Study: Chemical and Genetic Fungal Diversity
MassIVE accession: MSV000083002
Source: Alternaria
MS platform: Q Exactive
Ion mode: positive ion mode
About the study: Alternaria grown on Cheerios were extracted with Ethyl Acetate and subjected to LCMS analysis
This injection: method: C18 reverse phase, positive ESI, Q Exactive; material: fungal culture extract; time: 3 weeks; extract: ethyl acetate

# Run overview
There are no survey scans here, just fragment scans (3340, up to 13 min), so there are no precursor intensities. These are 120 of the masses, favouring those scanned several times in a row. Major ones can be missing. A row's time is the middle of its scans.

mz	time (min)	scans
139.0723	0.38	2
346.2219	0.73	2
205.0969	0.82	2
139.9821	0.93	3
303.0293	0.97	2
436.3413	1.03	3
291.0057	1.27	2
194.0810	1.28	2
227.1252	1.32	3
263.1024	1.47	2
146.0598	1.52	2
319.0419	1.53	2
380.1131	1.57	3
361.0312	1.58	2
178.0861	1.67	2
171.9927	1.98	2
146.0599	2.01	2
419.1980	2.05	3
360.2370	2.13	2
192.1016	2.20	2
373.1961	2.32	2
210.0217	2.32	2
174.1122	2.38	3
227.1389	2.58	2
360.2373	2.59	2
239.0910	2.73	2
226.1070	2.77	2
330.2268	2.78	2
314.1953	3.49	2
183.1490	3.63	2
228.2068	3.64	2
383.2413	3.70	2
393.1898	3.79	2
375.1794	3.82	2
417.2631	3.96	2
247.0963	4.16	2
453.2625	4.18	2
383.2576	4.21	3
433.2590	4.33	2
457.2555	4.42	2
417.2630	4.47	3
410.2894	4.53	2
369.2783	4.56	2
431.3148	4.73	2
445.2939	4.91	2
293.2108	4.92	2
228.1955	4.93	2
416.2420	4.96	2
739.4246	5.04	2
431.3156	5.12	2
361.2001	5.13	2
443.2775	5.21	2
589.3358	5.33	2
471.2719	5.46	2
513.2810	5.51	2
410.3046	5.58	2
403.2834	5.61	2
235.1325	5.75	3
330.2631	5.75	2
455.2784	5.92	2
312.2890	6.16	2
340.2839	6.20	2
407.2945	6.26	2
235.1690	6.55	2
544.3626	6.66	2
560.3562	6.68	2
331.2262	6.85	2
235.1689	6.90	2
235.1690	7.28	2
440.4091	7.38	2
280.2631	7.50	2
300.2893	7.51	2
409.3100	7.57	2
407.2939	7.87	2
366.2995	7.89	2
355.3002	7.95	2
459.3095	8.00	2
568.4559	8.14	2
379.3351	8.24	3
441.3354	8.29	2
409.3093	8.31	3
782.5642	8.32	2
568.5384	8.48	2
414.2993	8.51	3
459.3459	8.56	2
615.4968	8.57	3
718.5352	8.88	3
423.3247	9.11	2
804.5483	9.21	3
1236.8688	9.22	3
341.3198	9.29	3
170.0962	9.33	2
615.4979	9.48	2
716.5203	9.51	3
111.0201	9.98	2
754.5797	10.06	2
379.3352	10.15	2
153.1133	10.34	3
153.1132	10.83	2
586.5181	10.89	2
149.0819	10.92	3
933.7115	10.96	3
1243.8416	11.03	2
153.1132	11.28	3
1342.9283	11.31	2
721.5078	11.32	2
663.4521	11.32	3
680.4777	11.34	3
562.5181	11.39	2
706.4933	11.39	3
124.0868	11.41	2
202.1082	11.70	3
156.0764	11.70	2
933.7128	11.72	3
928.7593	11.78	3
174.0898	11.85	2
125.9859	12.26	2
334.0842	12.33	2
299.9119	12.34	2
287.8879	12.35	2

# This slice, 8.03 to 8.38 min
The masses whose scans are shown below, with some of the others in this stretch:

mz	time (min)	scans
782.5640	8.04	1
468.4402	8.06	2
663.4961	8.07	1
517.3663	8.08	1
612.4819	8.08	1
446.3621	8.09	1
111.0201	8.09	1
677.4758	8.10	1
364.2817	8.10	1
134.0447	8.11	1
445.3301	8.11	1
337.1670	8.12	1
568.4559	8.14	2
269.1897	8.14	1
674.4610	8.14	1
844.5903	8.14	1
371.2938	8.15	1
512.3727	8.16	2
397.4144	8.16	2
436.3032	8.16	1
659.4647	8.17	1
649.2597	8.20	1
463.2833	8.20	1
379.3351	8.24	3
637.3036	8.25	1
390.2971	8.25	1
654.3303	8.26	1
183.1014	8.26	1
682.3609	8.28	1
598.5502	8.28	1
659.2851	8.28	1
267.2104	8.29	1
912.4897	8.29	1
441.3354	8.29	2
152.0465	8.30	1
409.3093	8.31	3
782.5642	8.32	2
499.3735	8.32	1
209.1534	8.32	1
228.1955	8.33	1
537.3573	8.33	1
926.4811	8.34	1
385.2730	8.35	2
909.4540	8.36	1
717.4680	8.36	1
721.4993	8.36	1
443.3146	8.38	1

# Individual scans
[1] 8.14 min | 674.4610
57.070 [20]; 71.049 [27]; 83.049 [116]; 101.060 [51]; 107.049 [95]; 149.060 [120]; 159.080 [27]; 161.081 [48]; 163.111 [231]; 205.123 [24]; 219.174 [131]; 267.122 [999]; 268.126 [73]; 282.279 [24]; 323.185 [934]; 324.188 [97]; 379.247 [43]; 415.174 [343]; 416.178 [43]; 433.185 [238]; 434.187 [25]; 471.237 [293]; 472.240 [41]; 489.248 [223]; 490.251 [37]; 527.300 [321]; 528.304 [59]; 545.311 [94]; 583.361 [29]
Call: Peaks explained: 323.185 C18H27O5+, 267.122 C14H19O5+. Likely CC(C)(C)c1cc(CCC(=O)OCC(CO)(CO)COC(=O)CCc2cc(C(C)(C)C)c(O)c(C(C)(C)C)c2)cc(C(C)(C)C)c1O (C39H60O8, [M+NH4]+).
Possible structures for C39H60O8 [M+NH4]+ (probability): 77% CC(C)(C)c1cc(CCC(=O)OCC(CO)(CO)COC(=O)CCc2cc(C(C)(C)C)c(O)c(C(C)(C)C)c2)cc(C(C)(C)C)c1O; 23% not listed

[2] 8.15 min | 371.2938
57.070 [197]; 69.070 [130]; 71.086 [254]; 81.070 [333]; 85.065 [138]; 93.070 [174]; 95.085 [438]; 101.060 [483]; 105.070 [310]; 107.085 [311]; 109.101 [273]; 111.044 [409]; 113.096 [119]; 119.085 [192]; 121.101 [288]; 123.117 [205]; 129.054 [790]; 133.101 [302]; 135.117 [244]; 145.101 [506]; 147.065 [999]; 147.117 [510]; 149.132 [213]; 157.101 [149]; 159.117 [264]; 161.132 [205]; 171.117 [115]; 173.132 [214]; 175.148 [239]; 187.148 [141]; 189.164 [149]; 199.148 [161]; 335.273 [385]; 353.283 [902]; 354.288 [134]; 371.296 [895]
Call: Assigned ions: 353.283 C25H37O+, 147.117 C11H15+, 145.101 C11H13+, 111.044 C6H7O2+, 101.060 C5H9O2+, 95.085 C7H11+. The ion is C25H39O2+.

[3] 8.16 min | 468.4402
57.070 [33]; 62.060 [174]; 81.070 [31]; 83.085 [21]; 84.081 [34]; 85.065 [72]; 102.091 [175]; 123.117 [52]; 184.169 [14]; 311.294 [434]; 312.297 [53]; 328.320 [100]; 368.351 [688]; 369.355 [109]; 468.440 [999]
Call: Assigned product ions: 368.351 C23H46NO2+, 311.294 C20H39O2+, 102.091 C5H12NO+. [M+H]+ of C29H57NO3; probably CCCCCCCCCCCCCCCCCC(=O)OCCN1C(C)(C)CC(O)CC1(C)C or a near isomer.

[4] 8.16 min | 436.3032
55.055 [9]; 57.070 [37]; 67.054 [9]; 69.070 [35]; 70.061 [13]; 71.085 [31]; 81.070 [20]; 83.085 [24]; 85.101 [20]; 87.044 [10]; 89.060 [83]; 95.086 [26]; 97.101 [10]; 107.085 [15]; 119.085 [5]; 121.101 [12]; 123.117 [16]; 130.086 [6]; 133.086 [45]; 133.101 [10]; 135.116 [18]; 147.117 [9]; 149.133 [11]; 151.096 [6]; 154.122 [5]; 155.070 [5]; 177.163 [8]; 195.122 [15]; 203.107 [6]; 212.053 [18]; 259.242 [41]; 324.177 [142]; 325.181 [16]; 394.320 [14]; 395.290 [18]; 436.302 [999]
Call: Low-mass fragments fit 133.086 C6H13O3+, 89.060 C4H9O2+, 71.085 C5H11+, 69.070 C5H9+, 57.070 C4H9+. Often a marker: 133.086 (polyethylene glycol unit), 89.060 (polyethylene glycol unit); isomers are possible.

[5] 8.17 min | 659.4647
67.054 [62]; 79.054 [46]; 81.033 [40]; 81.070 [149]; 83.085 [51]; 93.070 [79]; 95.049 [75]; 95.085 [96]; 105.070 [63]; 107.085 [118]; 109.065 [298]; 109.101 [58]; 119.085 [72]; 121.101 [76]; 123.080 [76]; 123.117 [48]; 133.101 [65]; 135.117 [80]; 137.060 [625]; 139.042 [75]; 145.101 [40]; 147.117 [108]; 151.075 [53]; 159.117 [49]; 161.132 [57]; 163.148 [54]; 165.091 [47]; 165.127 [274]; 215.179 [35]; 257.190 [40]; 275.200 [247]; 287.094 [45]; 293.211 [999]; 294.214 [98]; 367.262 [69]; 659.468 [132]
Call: Candidate ion formulas, none certain: C43H63O5+ 0.32; C35H67N2O7S+ 0.09. Low-mass fragments fit 165.127 C11H17O+, 137.060 C8H9O2+, 109.065 C7H9O+, 107.085 C8H11+, 81.070 C6H9+.

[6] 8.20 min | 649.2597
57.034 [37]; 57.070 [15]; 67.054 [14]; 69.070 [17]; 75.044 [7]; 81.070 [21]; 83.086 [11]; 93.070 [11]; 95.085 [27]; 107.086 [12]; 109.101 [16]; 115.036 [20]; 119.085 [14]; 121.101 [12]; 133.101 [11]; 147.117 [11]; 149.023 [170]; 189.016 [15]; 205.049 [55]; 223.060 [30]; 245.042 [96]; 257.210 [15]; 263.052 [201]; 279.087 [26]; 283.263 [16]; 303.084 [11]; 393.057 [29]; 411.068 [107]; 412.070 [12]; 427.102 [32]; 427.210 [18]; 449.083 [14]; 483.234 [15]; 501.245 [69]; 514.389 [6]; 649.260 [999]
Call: Assigned ions: 411.068 C19H16NaO9+, 263.052 C11H12NaO6+, 245.042 C11H10NaO5+, 149.023 C8H5O3+. C34H42NaO11+; most likely C34H42O11 as [M+Na]+. No structure assigned.

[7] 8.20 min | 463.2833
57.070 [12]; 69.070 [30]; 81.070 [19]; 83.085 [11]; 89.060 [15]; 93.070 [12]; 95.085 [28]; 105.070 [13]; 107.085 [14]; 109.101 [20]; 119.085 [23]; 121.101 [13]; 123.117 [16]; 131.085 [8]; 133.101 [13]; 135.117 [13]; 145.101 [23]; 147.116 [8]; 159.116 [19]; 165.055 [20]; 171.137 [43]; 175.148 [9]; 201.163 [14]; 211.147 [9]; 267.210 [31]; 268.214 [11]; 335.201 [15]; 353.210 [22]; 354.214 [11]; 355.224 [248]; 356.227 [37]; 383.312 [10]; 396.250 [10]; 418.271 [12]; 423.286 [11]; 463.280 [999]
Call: Low-mass fragments fit 171.137 C10H19O2+, 145.101 C11H13+, 119.085 C9H11+, 95.085 C7H11+, 69.070 C5H9+.

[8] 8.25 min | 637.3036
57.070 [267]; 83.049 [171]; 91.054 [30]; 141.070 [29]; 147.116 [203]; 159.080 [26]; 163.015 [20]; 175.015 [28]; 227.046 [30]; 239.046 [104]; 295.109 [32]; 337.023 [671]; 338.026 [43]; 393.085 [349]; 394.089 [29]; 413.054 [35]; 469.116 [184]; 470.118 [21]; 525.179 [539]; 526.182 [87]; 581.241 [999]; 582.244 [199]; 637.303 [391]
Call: Tentative composition C33H51O8P2+.
Possible structures for C33H50O8P2 [M+H]+ (probability): 47% CC(C)(C)c1ccc(OP2(=O)OCC3(CO2)COP(=O)(Oc2ccc(C(C)(C)C)cc2C(C)(C)C)OC3)c(C(C)(C)C)c1; 53% not listed

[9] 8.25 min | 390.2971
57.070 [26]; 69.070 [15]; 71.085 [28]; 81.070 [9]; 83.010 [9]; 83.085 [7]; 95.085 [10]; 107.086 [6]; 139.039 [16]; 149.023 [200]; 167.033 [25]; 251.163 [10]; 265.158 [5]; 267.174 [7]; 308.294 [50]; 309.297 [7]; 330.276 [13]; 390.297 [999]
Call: Assigned product ions: 330.276 C20H37NNaO+, 308.294 C20H38NO+, 139.039 C7H7O3+, 71.085 C5H11+, 69.070 C5H9+, 57.070 C4H9+. Tentative composition C22H41NNaO3+.

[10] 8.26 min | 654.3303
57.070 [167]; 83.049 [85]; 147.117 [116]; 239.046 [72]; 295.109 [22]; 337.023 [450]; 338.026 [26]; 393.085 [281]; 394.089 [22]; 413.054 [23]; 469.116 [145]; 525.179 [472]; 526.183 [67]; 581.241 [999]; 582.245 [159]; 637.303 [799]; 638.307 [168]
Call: Assigned ions: 637.303 C33H51O8P2+, 581.241 C29H43O8P2+, 525.179 C25H35O8P2+, 337.023 C11H15O8P2+. [M+NH4]+ of C33H50O8P2; best candidate, uncertain: CC(C)(C)c1ccc(OP2(=O)OCC3(CO2)COP(=O)(Oc2ccc(C(C)(C)C)cc2C(C)(C)C)OC3)c(C(C)(C)C)c1. Likely class: Organic phosphoric acids and derivatives.
Possible structures for C33H50O8P2 [M+NH4]+ (probability): 65% CC(C)(C)c1ccc(OP2(=O)OCC3(CO2)COP(=O)(Oc2ccc(C(C)(C)C)cc2C(C)(C)C)OC3)c(C(C)(C)C)c1; 35% not listed

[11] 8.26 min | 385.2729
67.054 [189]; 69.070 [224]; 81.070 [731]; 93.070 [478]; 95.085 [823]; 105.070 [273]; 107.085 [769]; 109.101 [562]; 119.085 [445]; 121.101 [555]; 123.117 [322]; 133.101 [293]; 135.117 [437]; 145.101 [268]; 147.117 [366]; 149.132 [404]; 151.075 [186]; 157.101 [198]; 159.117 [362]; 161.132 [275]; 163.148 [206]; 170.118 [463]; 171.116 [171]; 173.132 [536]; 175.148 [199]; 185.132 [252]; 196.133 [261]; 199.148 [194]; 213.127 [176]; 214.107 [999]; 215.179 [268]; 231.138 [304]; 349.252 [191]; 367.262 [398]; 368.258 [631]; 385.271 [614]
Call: Losses from the precursor: H2O to 367.262, 2 H2O to 349.252. Low-mass fragments fit 173.132 C13H17+, 109.101 C8H13+, 107.085 C8H11+, 95.085 C7H11+, 81.070 C6H9+.

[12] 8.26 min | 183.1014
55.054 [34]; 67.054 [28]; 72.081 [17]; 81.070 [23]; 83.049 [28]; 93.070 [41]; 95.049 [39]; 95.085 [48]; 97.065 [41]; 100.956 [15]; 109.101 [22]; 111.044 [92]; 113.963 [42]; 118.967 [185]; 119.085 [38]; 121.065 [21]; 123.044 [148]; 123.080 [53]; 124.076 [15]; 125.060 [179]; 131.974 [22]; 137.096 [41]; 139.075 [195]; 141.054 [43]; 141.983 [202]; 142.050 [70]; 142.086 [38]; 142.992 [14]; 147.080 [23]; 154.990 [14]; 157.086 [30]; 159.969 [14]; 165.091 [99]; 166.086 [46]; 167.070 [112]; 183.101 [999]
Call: Assigned product ions: 167.070 C9H11O3+, 139.075 C8H11O2+, 125.060 C7H9O2+, 123.044 C7H7O2+. C10H15O3+; most likely C10H14O3 as [M+H]+. No structure assigned.

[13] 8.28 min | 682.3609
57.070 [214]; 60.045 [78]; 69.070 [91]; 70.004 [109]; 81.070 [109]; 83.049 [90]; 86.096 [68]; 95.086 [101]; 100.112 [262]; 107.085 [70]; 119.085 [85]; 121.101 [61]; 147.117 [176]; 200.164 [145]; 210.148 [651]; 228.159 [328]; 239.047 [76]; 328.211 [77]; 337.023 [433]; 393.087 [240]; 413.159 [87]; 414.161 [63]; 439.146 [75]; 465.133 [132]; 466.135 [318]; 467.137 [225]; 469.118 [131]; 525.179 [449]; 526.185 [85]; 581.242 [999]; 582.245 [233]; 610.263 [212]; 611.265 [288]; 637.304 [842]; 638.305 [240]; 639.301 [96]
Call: Losses from the precursor: C2H7N to 637.304. Low-mass fragments fit 147.117 C11H15+, 100.112 C6H14N+, 95.086 C7H11+, 81.070 C6H9+, 57.070 C4H9+.

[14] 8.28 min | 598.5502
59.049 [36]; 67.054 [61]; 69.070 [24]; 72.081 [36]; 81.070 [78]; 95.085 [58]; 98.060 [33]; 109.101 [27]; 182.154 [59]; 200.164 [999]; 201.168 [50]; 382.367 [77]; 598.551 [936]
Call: Tentative composition C35H72N3O4+.

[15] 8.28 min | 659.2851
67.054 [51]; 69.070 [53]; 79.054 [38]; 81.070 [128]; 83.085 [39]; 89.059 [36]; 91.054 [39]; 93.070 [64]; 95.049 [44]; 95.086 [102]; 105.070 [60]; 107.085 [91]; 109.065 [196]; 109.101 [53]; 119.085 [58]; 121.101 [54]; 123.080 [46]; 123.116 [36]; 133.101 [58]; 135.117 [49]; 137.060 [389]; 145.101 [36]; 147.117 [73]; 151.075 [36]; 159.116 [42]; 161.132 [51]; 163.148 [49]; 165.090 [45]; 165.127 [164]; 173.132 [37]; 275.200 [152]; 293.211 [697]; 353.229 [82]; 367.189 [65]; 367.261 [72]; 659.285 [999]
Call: Comes out with scan 10, and the two masses fit one molecule, C33H50O8P2, as [M+NH4]+ there and [M+Na]+ here. [M+Na]+ of C33H50O8P2; best candidate, uncertain: CC(C)(C)c1ccc(OP2(=O)OCC3(CO2)COP(=O)(Oc2ccc(C(C)(C)C)cc2C(C)(C)C)OC3)c(C(C)(C)C)c1. Another ion of the same compound would help confirm this.

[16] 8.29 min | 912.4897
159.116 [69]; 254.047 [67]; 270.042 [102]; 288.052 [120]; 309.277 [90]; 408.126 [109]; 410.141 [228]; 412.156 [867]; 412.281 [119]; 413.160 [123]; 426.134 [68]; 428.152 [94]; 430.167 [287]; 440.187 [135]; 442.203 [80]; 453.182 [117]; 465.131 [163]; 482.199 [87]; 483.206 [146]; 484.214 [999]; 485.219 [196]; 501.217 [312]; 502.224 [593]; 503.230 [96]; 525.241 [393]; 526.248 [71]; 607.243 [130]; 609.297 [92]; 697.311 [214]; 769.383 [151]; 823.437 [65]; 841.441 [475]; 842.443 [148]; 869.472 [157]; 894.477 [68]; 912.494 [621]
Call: Low-mass fragments fit 159.116 C12H15+.

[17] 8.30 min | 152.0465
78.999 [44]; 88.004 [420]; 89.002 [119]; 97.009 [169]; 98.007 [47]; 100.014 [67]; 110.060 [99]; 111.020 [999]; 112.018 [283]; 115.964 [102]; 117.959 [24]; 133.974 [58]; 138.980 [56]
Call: Tentative composition C6H11KNO+. Another ion of the same compound would help confirm this. Some main peaks are unassigned, so the spectrum may be mixed.

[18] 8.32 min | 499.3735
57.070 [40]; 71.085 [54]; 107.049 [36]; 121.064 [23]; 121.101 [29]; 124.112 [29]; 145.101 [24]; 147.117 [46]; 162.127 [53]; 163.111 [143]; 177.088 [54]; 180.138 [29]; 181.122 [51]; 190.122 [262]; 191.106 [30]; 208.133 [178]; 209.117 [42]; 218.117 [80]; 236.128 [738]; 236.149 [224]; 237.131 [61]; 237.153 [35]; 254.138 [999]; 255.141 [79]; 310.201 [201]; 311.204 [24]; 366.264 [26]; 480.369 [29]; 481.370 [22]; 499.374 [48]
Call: Assigned ions: 254.138 C13H20NO4+, 236.128 C13H18NO3+, 190.122 C12H16NO+. Tentative composition C27H51N2O6+.

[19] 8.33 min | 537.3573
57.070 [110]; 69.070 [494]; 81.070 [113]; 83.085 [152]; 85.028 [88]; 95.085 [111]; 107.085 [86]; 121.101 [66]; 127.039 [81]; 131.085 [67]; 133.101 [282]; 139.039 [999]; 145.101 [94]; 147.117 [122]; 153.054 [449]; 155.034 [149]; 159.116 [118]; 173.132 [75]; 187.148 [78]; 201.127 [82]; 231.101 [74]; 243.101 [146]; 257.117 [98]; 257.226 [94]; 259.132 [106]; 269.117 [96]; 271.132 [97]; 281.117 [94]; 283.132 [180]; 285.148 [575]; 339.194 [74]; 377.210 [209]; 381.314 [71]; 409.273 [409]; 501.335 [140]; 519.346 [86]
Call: C34H49O5+; most likely C34H48O5 as [M+H]+. No structure assigned.

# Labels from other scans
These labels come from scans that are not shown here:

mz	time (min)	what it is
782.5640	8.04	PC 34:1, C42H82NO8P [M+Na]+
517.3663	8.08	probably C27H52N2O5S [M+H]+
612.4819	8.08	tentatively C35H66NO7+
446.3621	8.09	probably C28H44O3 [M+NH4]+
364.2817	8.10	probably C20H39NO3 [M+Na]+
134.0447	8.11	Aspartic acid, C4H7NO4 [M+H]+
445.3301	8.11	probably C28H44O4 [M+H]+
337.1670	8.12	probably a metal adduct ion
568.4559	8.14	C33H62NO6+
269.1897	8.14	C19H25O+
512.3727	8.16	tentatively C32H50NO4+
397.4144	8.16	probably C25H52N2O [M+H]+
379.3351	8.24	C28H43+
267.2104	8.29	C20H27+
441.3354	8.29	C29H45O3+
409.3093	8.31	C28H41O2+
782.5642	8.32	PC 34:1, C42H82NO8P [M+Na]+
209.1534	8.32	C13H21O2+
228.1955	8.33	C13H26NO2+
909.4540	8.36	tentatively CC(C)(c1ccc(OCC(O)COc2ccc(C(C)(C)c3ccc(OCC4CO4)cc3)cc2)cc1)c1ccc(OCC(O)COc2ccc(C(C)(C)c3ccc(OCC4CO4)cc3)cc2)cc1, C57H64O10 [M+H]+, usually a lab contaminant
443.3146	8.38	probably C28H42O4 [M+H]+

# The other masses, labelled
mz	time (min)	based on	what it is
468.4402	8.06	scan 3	likely CCCCCCCCCCCCCCCCCC(=O)OCCN1C(C)(C)CC(O)CC1(C)C or an isomer, C29H57NO3 [M+H]+, usually a lab contaminant
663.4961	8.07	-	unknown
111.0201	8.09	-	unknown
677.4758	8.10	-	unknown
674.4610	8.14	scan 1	likely CC(C)(C)c1cc(CCC(=O)OCC(CO)(CO)COC(=O)CCc2cc(C(C)(C)C)c(O)c(C(C)(C)C)c2)cc(C(C)(C)C)c1O, C39H60O8 [M+NH4]+, usually a lab contaminant
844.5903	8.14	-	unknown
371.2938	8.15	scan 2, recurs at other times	C25H39O2+ (perhaps background, or a peak's tail)
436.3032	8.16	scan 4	unknown
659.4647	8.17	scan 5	unknown
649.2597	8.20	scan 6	probably C34H42O11 [M+Na]+
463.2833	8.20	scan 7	unknown
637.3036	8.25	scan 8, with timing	probably [M+H]+ of the molecule that gives 654.3303 (C33H50O8P2), usually a lab contaminant
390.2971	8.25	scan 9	tentatively C22H41NNaO3+
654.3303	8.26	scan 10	tentatively CC(C)(C)c1ccc(OP2(=O)OCC3(CO2)COP(=O)(Oc2ccc(C(C)(C)C)cc2C(C)(C)C)OC3)c(C(C)(C)C)c1, C33H50O8P2 [M+NH4]+, usually a lab contaminant
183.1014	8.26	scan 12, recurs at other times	probably C10H14O3 [M+H]+ (perhaps background, or a peak's tail)
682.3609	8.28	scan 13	unknown
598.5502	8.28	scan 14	tentatively C35H72N3O4+
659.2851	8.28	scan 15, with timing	probably [M+Na]+ of the molecule that gives 654.3303 (C33H50O8P2), usually a lab contaminant
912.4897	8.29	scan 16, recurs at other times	unknown (perhaps background, or a peak's tail)
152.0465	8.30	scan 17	tentatively C6H11KNO+ (the spectrum may be mixed)
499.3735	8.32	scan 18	tentatively C27H51N2O6+
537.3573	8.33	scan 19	probably C34H48O5 [M+H]+
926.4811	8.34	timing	probably [M+NH4]+ of the molecule that gives 909.4540 (C57H64O10), usually a lab contaminant
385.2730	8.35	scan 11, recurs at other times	unknown (perhaps background, or a peak's tail)
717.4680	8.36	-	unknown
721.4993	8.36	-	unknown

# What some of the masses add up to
- At 8.26 min, 3 masses probably come from one molecule, tentatively CC(C)(C)c1ccc(OP2(=O)OCC3(CO2)COP(=O)(Oc2ccc(C(C)(C)C)cc2C(C)(C)C)OC3)c(C(C)(C)C)c1 (C33H50O8P2), usually a lab contaminant: 654.3303 [M+NH4]+, 637.3036 [M+H]+ and 659.2851 [M+Na]+.
- At 8.36 min, 2 masses probably come from one molecule, tentatively CC(C)(c1ccc(OCC(O)COc2ccc(C(C)(C)c3ccc(OCC4CO4)cc3)cc2)cc1)c1ccc(OCC(O)COc2ccc(C(C)(C)c3ccc(OCC4CO4)cc3)cc2)cc1 (C57H64O10), usually a lab contaminant: 909.4540 [M+H]+ and 926.4811 [M+NH4]+.